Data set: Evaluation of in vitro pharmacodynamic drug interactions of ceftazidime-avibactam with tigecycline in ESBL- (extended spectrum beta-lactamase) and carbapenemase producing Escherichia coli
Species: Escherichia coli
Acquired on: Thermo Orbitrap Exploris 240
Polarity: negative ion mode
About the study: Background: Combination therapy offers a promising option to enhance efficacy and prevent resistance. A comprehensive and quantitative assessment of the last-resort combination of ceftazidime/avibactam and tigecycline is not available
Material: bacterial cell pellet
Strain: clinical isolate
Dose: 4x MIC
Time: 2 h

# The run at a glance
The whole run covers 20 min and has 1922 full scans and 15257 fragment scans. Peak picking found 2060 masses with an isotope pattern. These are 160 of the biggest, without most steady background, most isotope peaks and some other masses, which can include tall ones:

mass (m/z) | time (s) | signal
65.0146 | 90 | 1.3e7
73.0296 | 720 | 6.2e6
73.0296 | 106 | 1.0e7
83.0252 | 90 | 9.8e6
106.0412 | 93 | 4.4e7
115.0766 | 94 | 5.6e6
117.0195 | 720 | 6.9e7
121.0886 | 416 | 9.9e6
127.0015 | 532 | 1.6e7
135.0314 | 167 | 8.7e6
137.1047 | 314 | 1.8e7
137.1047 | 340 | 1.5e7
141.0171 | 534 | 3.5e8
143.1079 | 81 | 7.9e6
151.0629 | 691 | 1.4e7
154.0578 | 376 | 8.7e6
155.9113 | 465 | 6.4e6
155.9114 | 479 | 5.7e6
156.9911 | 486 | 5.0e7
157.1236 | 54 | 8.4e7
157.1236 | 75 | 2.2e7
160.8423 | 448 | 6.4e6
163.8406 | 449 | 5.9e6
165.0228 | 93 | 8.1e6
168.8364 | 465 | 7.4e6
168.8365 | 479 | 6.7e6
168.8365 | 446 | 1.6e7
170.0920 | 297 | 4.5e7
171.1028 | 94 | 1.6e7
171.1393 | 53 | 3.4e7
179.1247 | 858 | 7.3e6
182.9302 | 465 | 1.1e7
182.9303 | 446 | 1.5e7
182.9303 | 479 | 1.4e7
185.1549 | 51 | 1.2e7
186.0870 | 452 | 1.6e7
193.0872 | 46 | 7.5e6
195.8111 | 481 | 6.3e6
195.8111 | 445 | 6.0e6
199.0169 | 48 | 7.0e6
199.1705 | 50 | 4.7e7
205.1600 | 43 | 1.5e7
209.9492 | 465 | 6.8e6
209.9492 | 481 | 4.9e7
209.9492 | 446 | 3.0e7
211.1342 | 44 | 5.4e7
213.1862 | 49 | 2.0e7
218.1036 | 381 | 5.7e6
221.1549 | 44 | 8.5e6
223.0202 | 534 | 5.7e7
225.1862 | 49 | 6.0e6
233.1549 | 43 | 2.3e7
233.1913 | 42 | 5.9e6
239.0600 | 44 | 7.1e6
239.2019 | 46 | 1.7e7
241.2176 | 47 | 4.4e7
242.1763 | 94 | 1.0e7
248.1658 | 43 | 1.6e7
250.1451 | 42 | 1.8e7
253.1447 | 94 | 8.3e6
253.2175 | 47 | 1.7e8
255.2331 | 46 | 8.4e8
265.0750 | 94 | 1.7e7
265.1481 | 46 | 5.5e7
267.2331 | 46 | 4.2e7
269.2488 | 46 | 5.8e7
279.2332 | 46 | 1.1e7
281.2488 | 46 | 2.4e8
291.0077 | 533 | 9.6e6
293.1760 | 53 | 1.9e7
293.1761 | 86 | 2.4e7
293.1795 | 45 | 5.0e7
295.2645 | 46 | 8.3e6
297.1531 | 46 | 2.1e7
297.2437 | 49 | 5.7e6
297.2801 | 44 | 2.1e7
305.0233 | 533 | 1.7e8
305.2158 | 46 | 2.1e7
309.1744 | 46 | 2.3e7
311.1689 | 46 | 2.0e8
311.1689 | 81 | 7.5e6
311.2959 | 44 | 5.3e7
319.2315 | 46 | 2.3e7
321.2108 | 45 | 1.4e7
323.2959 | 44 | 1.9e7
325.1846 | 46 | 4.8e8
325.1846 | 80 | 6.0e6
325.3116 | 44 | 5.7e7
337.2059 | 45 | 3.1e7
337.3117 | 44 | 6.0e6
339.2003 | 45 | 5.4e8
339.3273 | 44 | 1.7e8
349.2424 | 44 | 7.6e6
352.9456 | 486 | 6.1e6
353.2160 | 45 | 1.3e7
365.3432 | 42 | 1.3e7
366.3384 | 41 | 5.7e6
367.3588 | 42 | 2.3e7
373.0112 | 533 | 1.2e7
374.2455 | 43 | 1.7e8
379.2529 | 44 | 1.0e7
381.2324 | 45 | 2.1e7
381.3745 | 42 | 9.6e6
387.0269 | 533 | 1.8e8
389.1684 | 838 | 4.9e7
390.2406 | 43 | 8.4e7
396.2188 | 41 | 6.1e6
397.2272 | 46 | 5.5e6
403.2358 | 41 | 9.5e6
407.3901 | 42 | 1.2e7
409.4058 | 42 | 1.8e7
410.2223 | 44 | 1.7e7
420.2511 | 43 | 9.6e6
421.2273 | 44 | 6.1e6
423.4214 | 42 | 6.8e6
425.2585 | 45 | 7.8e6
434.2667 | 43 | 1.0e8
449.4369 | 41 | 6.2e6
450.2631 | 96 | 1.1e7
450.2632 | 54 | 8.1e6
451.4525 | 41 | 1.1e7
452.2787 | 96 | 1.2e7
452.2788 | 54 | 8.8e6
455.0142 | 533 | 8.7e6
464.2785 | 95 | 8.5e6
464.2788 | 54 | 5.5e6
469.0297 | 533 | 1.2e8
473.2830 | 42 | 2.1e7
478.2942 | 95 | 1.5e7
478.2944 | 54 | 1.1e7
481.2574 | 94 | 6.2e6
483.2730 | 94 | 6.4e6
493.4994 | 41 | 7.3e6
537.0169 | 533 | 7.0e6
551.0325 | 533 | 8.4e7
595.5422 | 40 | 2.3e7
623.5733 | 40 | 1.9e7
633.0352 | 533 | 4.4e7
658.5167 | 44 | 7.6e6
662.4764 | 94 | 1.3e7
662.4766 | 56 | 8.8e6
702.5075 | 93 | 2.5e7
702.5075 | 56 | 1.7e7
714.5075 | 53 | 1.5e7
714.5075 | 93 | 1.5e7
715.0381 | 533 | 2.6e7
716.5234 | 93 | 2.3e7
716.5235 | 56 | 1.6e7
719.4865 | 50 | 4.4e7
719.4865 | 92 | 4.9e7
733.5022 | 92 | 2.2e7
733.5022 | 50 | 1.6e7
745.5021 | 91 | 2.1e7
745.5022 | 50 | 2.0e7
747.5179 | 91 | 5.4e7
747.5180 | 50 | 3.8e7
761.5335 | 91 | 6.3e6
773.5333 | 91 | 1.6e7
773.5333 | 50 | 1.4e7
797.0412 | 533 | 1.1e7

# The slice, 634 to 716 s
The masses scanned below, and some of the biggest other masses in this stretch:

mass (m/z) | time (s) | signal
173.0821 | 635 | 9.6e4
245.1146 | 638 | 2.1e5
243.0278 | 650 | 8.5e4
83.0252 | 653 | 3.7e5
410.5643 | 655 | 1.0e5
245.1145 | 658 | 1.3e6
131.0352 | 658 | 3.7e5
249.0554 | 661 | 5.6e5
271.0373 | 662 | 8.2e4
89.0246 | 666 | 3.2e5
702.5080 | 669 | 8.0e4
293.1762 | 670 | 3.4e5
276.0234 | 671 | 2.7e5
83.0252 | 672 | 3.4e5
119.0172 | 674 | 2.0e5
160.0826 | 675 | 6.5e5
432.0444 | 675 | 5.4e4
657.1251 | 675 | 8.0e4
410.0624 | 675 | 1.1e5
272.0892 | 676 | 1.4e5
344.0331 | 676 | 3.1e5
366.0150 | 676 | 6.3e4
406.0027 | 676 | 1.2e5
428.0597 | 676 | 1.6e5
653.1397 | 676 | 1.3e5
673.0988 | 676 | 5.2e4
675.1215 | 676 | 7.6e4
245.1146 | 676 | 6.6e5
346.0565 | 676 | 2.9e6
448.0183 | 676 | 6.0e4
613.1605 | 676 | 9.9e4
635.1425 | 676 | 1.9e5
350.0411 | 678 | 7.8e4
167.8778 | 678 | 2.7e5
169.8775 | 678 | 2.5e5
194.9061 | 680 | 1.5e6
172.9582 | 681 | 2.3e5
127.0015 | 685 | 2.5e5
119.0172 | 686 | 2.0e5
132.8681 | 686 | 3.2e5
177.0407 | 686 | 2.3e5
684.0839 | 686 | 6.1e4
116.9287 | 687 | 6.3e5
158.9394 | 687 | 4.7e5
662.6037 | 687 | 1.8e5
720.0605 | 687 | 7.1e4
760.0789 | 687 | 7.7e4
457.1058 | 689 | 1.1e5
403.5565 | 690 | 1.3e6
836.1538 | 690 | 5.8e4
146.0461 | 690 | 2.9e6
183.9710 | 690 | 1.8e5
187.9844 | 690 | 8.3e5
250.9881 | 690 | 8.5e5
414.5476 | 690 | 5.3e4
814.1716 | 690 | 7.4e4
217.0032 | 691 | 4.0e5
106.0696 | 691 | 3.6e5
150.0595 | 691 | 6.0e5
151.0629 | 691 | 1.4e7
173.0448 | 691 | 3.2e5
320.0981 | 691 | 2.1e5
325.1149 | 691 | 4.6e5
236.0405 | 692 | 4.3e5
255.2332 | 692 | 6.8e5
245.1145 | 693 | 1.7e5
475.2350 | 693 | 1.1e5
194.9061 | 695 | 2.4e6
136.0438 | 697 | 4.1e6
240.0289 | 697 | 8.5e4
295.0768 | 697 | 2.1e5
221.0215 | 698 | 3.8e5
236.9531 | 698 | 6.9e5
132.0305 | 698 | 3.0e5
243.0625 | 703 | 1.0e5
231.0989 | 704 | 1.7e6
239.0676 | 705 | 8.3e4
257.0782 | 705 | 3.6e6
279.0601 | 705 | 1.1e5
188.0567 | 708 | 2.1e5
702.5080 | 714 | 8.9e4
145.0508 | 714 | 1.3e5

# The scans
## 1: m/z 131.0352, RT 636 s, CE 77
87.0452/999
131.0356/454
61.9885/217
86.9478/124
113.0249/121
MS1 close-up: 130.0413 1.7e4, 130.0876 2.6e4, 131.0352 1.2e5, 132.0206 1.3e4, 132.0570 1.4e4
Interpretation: Fragments: 113.0249 C5H5O3-, 87.0452 C4H7O2-. The ion is C5H7O4-. (p = 1.00) Likely class: Fatty Acyls.

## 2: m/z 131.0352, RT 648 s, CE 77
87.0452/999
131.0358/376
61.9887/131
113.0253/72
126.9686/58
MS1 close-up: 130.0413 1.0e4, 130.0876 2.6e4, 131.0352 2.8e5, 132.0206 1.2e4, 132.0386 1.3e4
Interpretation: Assigned ions: 113.0253 C5H5O3-, 87.0452 C4H7O2-. The ion is C5H7O4-. (p = 1.00) Likely class: Fatty Acyls.

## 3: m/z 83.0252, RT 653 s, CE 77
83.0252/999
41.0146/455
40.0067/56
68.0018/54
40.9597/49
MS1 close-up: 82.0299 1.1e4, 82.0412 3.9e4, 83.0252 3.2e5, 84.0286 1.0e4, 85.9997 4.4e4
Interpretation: Likely formula C3H4N2O ([M-H]-, ion C3H3N2O-). (p = 0.99).
Possible structures for C3H4N2O [M-H]- (probability): N-cyanoacetamide, CC(=O)NC#N (0.43) | something else (0.57)

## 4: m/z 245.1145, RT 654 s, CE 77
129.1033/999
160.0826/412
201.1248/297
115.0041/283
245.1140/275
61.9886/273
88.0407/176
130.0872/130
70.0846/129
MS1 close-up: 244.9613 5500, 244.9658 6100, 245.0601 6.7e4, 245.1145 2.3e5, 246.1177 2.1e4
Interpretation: Fragment formulas: 201.1248 C9H17N2O3-, 129.1033 C6H13N2O-, 115.0041 C4H3O4-. The ion is C10H17N2O5-. (p = 1.00) Likely class: Carboxylic acids and derivatives.

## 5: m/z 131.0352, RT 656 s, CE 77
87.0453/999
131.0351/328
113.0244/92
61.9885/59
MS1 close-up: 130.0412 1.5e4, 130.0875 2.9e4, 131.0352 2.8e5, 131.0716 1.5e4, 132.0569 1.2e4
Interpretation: The ion is C5H7O4-. (p = 1.00)

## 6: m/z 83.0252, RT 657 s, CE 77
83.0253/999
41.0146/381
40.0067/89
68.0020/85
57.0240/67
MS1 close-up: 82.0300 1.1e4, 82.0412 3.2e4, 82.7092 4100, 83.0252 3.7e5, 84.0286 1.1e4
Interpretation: Likely formula C3H4N2O ([M-H]-, ion C3H3N2O-). (p = 0.98).
Possible structures for C3H4N2O [M-H]- (probability): N-cyanoacetamide, CC(=O)NC#N (0.43) | something else (0.57)

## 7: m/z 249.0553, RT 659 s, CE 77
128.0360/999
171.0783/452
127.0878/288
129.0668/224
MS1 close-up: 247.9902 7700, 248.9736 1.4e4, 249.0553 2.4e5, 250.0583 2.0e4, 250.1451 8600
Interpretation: Peaks explained: 171.0783 C7H11N2O3-, 129.0668 C5H9N2O2-, 128.0360 C5H6NO3-, 127.0878 C6H11N2O-. gamma-Glutamylcysteine, NC(CCC(=O)NC(CS)C(=O)O)C(=O)O; C8H14N2O5S, [M-H]-. No standard was run. (p = 0.90). Likely class: Carboxylic acids and derivatives.
Possible structures for C8H14N2O5S [M-H]- (probability): gamma-Glutamylcysteine, NC(CCC(=O)NC(CS)C(=O)O)C(=O)O (0.90) | something else (0.10)

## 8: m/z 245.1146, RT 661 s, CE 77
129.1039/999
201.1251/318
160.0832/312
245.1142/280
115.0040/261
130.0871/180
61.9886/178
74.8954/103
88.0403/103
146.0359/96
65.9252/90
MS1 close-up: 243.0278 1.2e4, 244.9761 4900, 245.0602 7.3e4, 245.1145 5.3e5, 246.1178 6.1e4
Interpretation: Peaks explained: 201.1251 C9H17N2O3-, 129.1039 C6H13N2O-. The ion is C10H17N2O5-. (p = 1.00) Likely class: Carboxylic acids and derivatives.

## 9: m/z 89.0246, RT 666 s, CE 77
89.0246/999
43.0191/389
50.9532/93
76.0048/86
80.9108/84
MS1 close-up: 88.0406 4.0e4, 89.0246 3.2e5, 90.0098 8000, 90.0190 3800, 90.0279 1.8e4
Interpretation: The ion is C3H5O3-. (p = 1.00)

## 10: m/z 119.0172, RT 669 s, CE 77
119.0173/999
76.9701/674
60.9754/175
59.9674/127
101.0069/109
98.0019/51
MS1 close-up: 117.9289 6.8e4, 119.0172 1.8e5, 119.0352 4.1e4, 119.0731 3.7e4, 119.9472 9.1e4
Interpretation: Fragment formulas: 101.0069 C4H5OS-, 76.9701 CHO2S-, 60.9754 CHOS-. Best ion formula, uncertain: C4H7O2S-. (p = 0.51)

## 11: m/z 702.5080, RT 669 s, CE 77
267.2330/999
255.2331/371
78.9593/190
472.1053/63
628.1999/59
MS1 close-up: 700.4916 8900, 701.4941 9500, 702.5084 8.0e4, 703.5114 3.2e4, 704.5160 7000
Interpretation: Peaks explained: 267.2330 C17H31O2-, 255.2331 C16H31O2-, 78.9593 O3P-. Likely formula C38H74NO8P ([M-H]-, ion C38H73NO8P-). (p = 0.99) Likely class: Glycerophospholipids.

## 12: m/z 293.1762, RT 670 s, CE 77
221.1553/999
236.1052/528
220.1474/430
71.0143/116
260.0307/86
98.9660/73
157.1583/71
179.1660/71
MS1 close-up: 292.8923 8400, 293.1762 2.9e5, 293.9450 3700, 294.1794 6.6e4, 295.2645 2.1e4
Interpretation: Assigned ions: 221.1553 C14H21O2-, 71.0143 C3H3O2-. Likely formula C17H26O4 ([M-H]-, ion C17H25O4-). (p = 0.97).
Possible structures for C17H26O4 [M-H]- (probability): CC(C)(C)C1=CC(O)(CCC(=O)O)C=C(C(C)(C)C)C1=O (0.36) | CCOC(=O)C1=CC(O)(C(C)(C)C)C(=O)C(C(C)(C)C)=C1 (0.04) | (3,5-ditert-butyl-4-hydroxyphenyl) 3-hydroxypropanoate, CC(C)(C)c1cc(OC(=O)CCO)cc(C(C)(C)C)c1O (0.04) | something else (0.56)

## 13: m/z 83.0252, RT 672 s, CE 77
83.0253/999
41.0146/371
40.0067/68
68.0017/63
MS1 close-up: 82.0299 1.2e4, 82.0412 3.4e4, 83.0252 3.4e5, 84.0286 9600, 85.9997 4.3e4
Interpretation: Likely formula C3H4N2O ([M-H]-, ion C3H3N2O-). (p = 0.99).
Possible structures for C3H4N2O [M-H]- (probability): N-cyanoacetamide, CC(=O)NC#N (0.43) | something else (0.57)

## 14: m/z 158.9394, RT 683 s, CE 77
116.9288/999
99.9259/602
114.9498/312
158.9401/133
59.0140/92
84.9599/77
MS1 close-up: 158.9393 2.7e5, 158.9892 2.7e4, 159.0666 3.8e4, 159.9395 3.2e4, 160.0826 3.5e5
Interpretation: Reads as inorganic or metal-containing ion. (p = 0.80)

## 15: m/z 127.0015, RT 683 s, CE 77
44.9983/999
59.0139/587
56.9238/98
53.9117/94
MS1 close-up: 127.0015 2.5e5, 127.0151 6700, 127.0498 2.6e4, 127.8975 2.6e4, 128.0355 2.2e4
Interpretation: Likely salt cluster ion: C3H4O4Na-. This scan alone may not settle the call. (p = 0.95)

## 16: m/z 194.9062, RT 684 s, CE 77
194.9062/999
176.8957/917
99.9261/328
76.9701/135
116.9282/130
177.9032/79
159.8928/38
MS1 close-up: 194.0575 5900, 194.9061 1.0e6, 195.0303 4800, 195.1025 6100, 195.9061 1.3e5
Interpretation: Reads as inorganic or metal-containing ion. (p = 0.80)

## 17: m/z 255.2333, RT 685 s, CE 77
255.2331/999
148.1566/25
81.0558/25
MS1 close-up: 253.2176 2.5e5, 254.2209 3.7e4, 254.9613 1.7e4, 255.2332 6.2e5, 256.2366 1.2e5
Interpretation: Best ion formula, uncertain: C16H31O2-. This scan alone may not settle the call.

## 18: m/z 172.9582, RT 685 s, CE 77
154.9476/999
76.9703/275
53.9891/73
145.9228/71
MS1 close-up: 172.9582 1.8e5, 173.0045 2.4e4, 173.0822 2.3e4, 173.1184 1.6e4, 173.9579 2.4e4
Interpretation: Precursor loses H2O to 154.9476. Best ion formula, uncertain: C2H5O5S2-. This scan alone may not settle the call. (p = 0.83)

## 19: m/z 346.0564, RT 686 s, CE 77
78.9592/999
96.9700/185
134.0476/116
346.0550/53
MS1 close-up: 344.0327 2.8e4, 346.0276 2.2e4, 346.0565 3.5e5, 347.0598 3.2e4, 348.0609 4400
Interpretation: Fragment formulas: 134.0476 C5H4N5-, 96.9700 H2O4P-, 78.9592 O3P-. Likely adenosine 5'-monophosphate, Nc1ncnc2c1ncn2C1OC(COP(=O)(O)O)C(O)C1O (C10H14N5O7P, [M-H]-). (p = 0.86). Likely class: Purine nucleotides.
Possible structures for C10H14N5O7P [M-H]- (probability): adenosine 5'-monophosphate, Nc1ncnc2c1ncn2C1OC(COP(=O)(O)O)C(O)C1O (0.86) | something else (0.14)

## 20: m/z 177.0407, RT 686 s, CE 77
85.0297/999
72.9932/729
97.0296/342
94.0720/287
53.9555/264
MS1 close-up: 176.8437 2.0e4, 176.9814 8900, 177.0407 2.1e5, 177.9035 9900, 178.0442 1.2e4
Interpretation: Assigned product ions: 97.0296 C5H5O2-, 85.0297 C4H5O2-, 72.9932 C2HO3-. The ion is C6H9O6-. (p = 0.99)

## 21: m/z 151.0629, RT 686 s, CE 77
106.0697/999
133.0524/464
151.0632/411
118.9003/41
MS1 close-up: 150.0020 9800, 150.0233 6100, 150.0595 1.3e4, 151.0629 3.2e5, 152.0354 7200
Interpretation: Precursor loses H2O to 133.0524. Best ion formula, uncertain: C6H7N4O-. This scan alone may not settle the call. Much of the strong signal is not assigned to this ion.

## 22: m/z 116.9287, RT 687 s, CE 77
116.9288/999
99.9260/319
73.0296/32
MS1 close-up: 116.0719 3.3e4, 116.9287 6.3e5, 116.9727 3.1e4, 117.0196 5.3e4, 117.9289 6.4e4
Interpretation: Reads as inorganic or metal-containing ion. (p = 0.65)

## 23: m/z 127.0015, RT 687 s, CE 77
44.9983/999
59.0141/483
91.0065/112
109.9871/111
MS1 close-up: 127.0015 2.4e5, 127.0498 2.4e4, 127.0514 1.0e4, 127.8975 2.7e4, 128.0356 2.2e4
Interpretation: Likely salt cluster ion: C3H4O4Na-. This scan alone may not settle the call. (p = 0.94)

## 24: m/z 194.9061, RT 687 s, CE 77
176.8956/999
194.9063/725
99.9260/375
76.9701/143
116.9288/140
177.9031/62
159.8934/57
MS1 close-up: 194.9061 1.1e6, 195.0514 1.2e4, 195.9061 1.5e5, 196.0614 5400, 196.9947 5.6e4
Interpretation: Reads as inorganic or metal-containing ion. (p = 0.80)

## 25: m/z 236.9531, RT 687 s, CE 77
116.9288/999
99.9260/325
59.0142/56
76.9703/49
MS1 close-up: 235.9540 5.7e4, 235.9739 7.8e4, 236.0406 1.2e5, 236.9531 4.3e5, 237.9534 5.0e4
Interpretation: Reads as inorganic or metal-containing ion. This scan alone may not settle the call. (p = 0.78)

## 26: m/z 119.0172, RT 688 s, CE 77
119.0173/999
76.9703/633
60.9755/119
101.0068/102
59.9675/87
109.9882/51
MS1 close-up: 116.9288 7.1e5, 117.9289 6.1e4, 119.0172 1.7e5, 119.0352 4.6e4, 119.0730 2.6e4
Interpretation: Precursor loses H2O to 101.0068, C3H6 to 76.9703. Assigned ions: 101.0068 C4H5OS-, 76.9703 CHO2S-, 60.9755 CHOS-. Best ion formula, uncertain: C4H7O2S-. (p = 0.51) Likely class: Sulfonyls.

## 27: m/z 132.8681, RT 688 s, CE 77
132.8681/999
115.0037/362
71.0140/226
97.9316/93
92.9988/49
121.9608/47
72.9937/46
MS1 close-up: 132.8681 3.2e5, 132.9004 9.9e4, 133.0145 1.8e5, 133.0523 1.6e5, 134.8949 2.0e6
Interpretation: Formula: undetermined. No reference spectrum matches. The spectrum may be mixed.

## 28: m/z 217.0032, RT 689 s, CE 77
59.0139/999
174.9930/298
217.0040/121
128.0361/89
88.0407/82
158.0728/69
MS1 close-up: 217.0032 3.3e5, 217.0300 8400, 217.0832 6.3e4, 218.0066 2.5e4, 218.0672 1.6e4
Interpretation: Precursor loses C2H2O to 174.9930. Tentative formulas, best first: C4H11O6P2- 0.13. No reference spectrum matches.

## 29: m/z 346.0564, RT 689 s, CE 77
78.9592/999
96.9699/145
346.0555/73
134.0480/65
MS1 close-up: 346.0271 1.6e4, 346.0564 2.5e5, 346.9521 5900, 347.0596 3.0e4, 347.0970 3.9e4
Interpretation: Assigned ions: 134.0480 C5H4N5-, 96.9699 H2O4P-, 78.9592 O3P-. Likely adenosine 5'-monophosphate, Nc1ncnc2c1ncn2C1OC(COP(=O)(O)O)C(O)C1O (C10H14N5O7P, [M-H]-). (p = 0.86). Likely class: Purine nucleotides.
Possible structures for C10H14N5O7P [M-H]- (probability): adenosine 5'-monophosphate, Nc1ncnc2c1ncn2C1OC(COP(=O)(O)O)C(O)C1O (0.86) | something else (0.14)

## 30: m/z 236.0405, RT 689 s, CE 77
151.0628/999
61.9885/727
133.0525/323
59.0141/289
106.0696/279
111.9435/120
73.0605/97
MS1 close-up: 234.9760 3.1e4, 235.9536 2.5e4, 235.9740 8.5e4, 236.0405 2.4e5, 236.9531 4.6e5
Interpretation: Formula: undetermined. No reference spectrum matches.

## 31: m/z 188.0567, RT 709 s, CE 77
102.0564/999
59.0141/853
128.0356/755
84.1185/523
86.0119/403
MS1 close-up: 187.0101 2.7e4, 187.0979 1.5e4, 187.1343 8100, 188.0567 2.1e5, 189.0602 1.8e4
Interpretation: Assigned product ions: 102.0564 C4H8NO2-, 59.0141 C2H3O2-. The ion is C7H10NO5-. (p = 1.00)

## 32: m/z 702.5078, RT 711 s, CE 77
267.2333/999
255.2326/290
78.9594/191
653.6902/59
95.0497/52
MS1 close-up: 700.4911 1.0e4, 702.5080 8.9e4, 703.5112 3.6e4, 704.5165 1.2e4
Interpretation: Likely formula C38H74NO8P ([M-H]-, ion C38H73NO8P-). (p = 0.99)

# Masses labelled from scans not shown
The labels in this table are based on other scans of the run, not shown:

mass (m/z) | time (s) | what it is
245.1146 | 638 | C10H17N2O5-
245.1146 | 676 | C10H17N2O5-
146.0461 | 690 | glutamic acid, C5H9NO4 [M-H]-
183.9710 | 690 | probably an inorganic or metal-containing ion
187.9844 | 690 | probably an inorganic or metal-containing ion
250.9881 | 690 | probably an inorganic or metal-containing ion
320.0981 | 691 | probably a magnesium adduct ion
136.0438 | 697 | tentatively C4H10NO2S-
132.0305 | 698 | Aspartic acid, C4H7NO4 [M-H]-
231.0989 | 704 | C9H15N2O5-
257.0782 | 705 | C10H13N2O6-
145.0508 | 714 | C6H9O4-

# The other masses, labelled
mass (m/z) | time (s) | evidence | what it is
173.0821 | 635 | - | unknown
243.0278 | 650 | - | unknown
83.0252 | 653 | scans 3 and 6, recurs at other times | probably C3H4N2O [M-H]- (perhaps background, or a peak's tail)
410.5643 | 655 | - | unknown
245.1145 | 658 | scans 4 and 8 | C10H17N2O5-
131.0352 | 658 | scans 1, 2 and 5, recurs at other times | C5H7O4- (perhaps background, or a peak's tail)
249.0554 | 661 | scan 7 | gamma-Glutamylcysteine, C8H14N2O5S [M-H]-
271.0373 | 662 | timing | probably [M+Na-2H]- of the molecule that gives 249.0554 (gamma-Glutamylcysteine)
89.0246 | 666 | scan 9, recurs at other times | C3H5O3- (perhaps background, or a peak's tail)
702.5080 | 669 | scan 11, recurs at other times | probably C38H74NO8P [M-H]- (perhaps background, or a peak's tail)
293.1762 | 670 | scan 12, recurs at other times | probably C17H26O4 [M-H]- (perhaps background, or a peak's tail)
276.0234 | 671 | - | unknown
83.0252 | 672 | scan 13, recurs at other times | probably C3H4N2O [M-H]- (perhaps background, or a peak's tail)
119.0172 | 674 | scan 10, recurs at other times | tentatively C4H7O2S- (perhaps background, or a peak's tail)
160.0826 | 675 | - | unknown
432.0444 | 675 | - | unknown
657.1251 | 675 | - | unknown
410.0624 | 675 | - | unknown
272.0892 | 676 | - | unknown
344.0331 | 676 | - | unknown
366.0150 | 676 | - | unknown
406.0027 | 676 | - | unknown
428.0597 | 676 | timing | probably [M-H+CH3COONa]- of the molecule that gives 346.0565 (likely adenosine 5'-monophosphate)
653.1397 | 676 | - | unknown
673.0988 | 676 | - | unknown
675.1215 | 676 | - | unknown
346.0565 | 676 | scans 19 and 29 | likely adenosine 5'-monophosphate, C10H14N5O7P [M-H]-
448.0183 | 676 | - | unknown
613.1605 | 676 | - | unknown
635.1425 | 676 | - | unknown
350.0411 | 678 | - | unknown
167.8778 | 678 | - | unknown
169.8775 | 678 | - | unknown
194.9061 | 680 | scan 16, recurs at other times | probably an inorganic or metal-containing ion (perhaps background, or a peak's tail)
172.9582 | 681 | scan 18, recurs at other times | tentatively C2H5O5S2- (perhaps background, or a peak's tail)
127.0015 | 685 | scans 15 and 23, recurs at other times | probably a salt cluster ion (perhaps background, or a peak's tail)
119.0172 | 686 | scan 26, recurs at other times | tentatively C4H7O2S- (perhaps background, or a peak's tail)
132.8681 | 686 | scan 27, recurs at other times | unknown (perhaps background, or a peak's tail)
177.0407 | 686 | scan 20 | C6H9O6-
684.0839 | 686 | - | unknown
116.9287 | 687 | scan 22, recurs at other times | probably an inorganic or metal-containing ion (perhaps background, or a peak's tail)
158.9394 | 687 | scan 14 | probably an inorganic or metal-containing ion
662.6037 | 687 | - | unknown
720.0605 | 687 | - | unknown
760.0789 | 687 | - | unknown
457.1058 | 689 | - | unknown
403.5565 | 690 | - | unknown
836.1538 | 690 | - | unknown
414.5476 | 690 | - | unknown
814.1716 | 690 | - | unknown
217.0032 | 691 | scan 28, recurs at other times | unknown (perhaps background, or a peak's tail)
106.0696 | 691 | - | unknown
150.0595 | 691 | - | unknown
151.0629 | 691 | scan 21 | tentatively C6H7N4O- (the spectrum may be mixed), which with 173.0448 and 325.1149 fits [M-H]- of C6H8N4O
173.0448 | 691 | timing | probably [M+Na-2H]- of the molecule that gives 151.0629 (tentatively C6H8N4O)
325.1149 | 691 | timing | probably [2M+Na-2H]- of the molecule that gives 151.0629 (tentatively C6H8N4O)
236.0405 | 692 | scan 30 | unknown
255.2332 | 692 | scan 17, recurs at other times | tentatively C16H31O2- (perhaps background, or a peak's tail)
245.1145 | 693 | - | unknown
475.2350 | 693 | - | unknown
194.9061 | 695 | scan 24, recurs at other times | probably an inorganic or metal-containing ion (perhaps background, or a peak's tail)
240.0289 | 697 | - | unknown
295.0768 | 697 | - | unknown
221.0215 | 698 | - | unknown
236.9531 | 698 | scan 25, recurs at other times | probably an inorganic or metal-containing ion (perhaps background, or a peak's tail)
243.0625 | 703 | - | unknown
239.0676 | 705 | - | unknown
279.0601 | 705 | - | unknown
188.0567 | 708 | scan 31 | C7H10NO5-
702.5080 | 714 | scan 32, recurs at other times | probably C38H74NO8P [M-H]- (perhaps background, or a peak's tail)

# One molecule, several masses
- At 661 s, 2 masses probably come from one molecule, gamma-Glutamylcysteine (C8H14N2O5S): 249.0554 [M-H]- and 271.0373 [M+Na-2H]-.
- At 676 s, 2 masses probably come from one molecule, likely adenosine 5'-monophosphate (C10H14N5O7P): 346.0565 [M-H]- and 428.0597 [M-H+CH3COONa]-.
- At 691 s, 3 masses probably come from one molecule, C6H8N4O: 151.0629 [M-H]-, 173.0448 [M+Na-2H]- and 325.1149 [2M+Na-2H]-.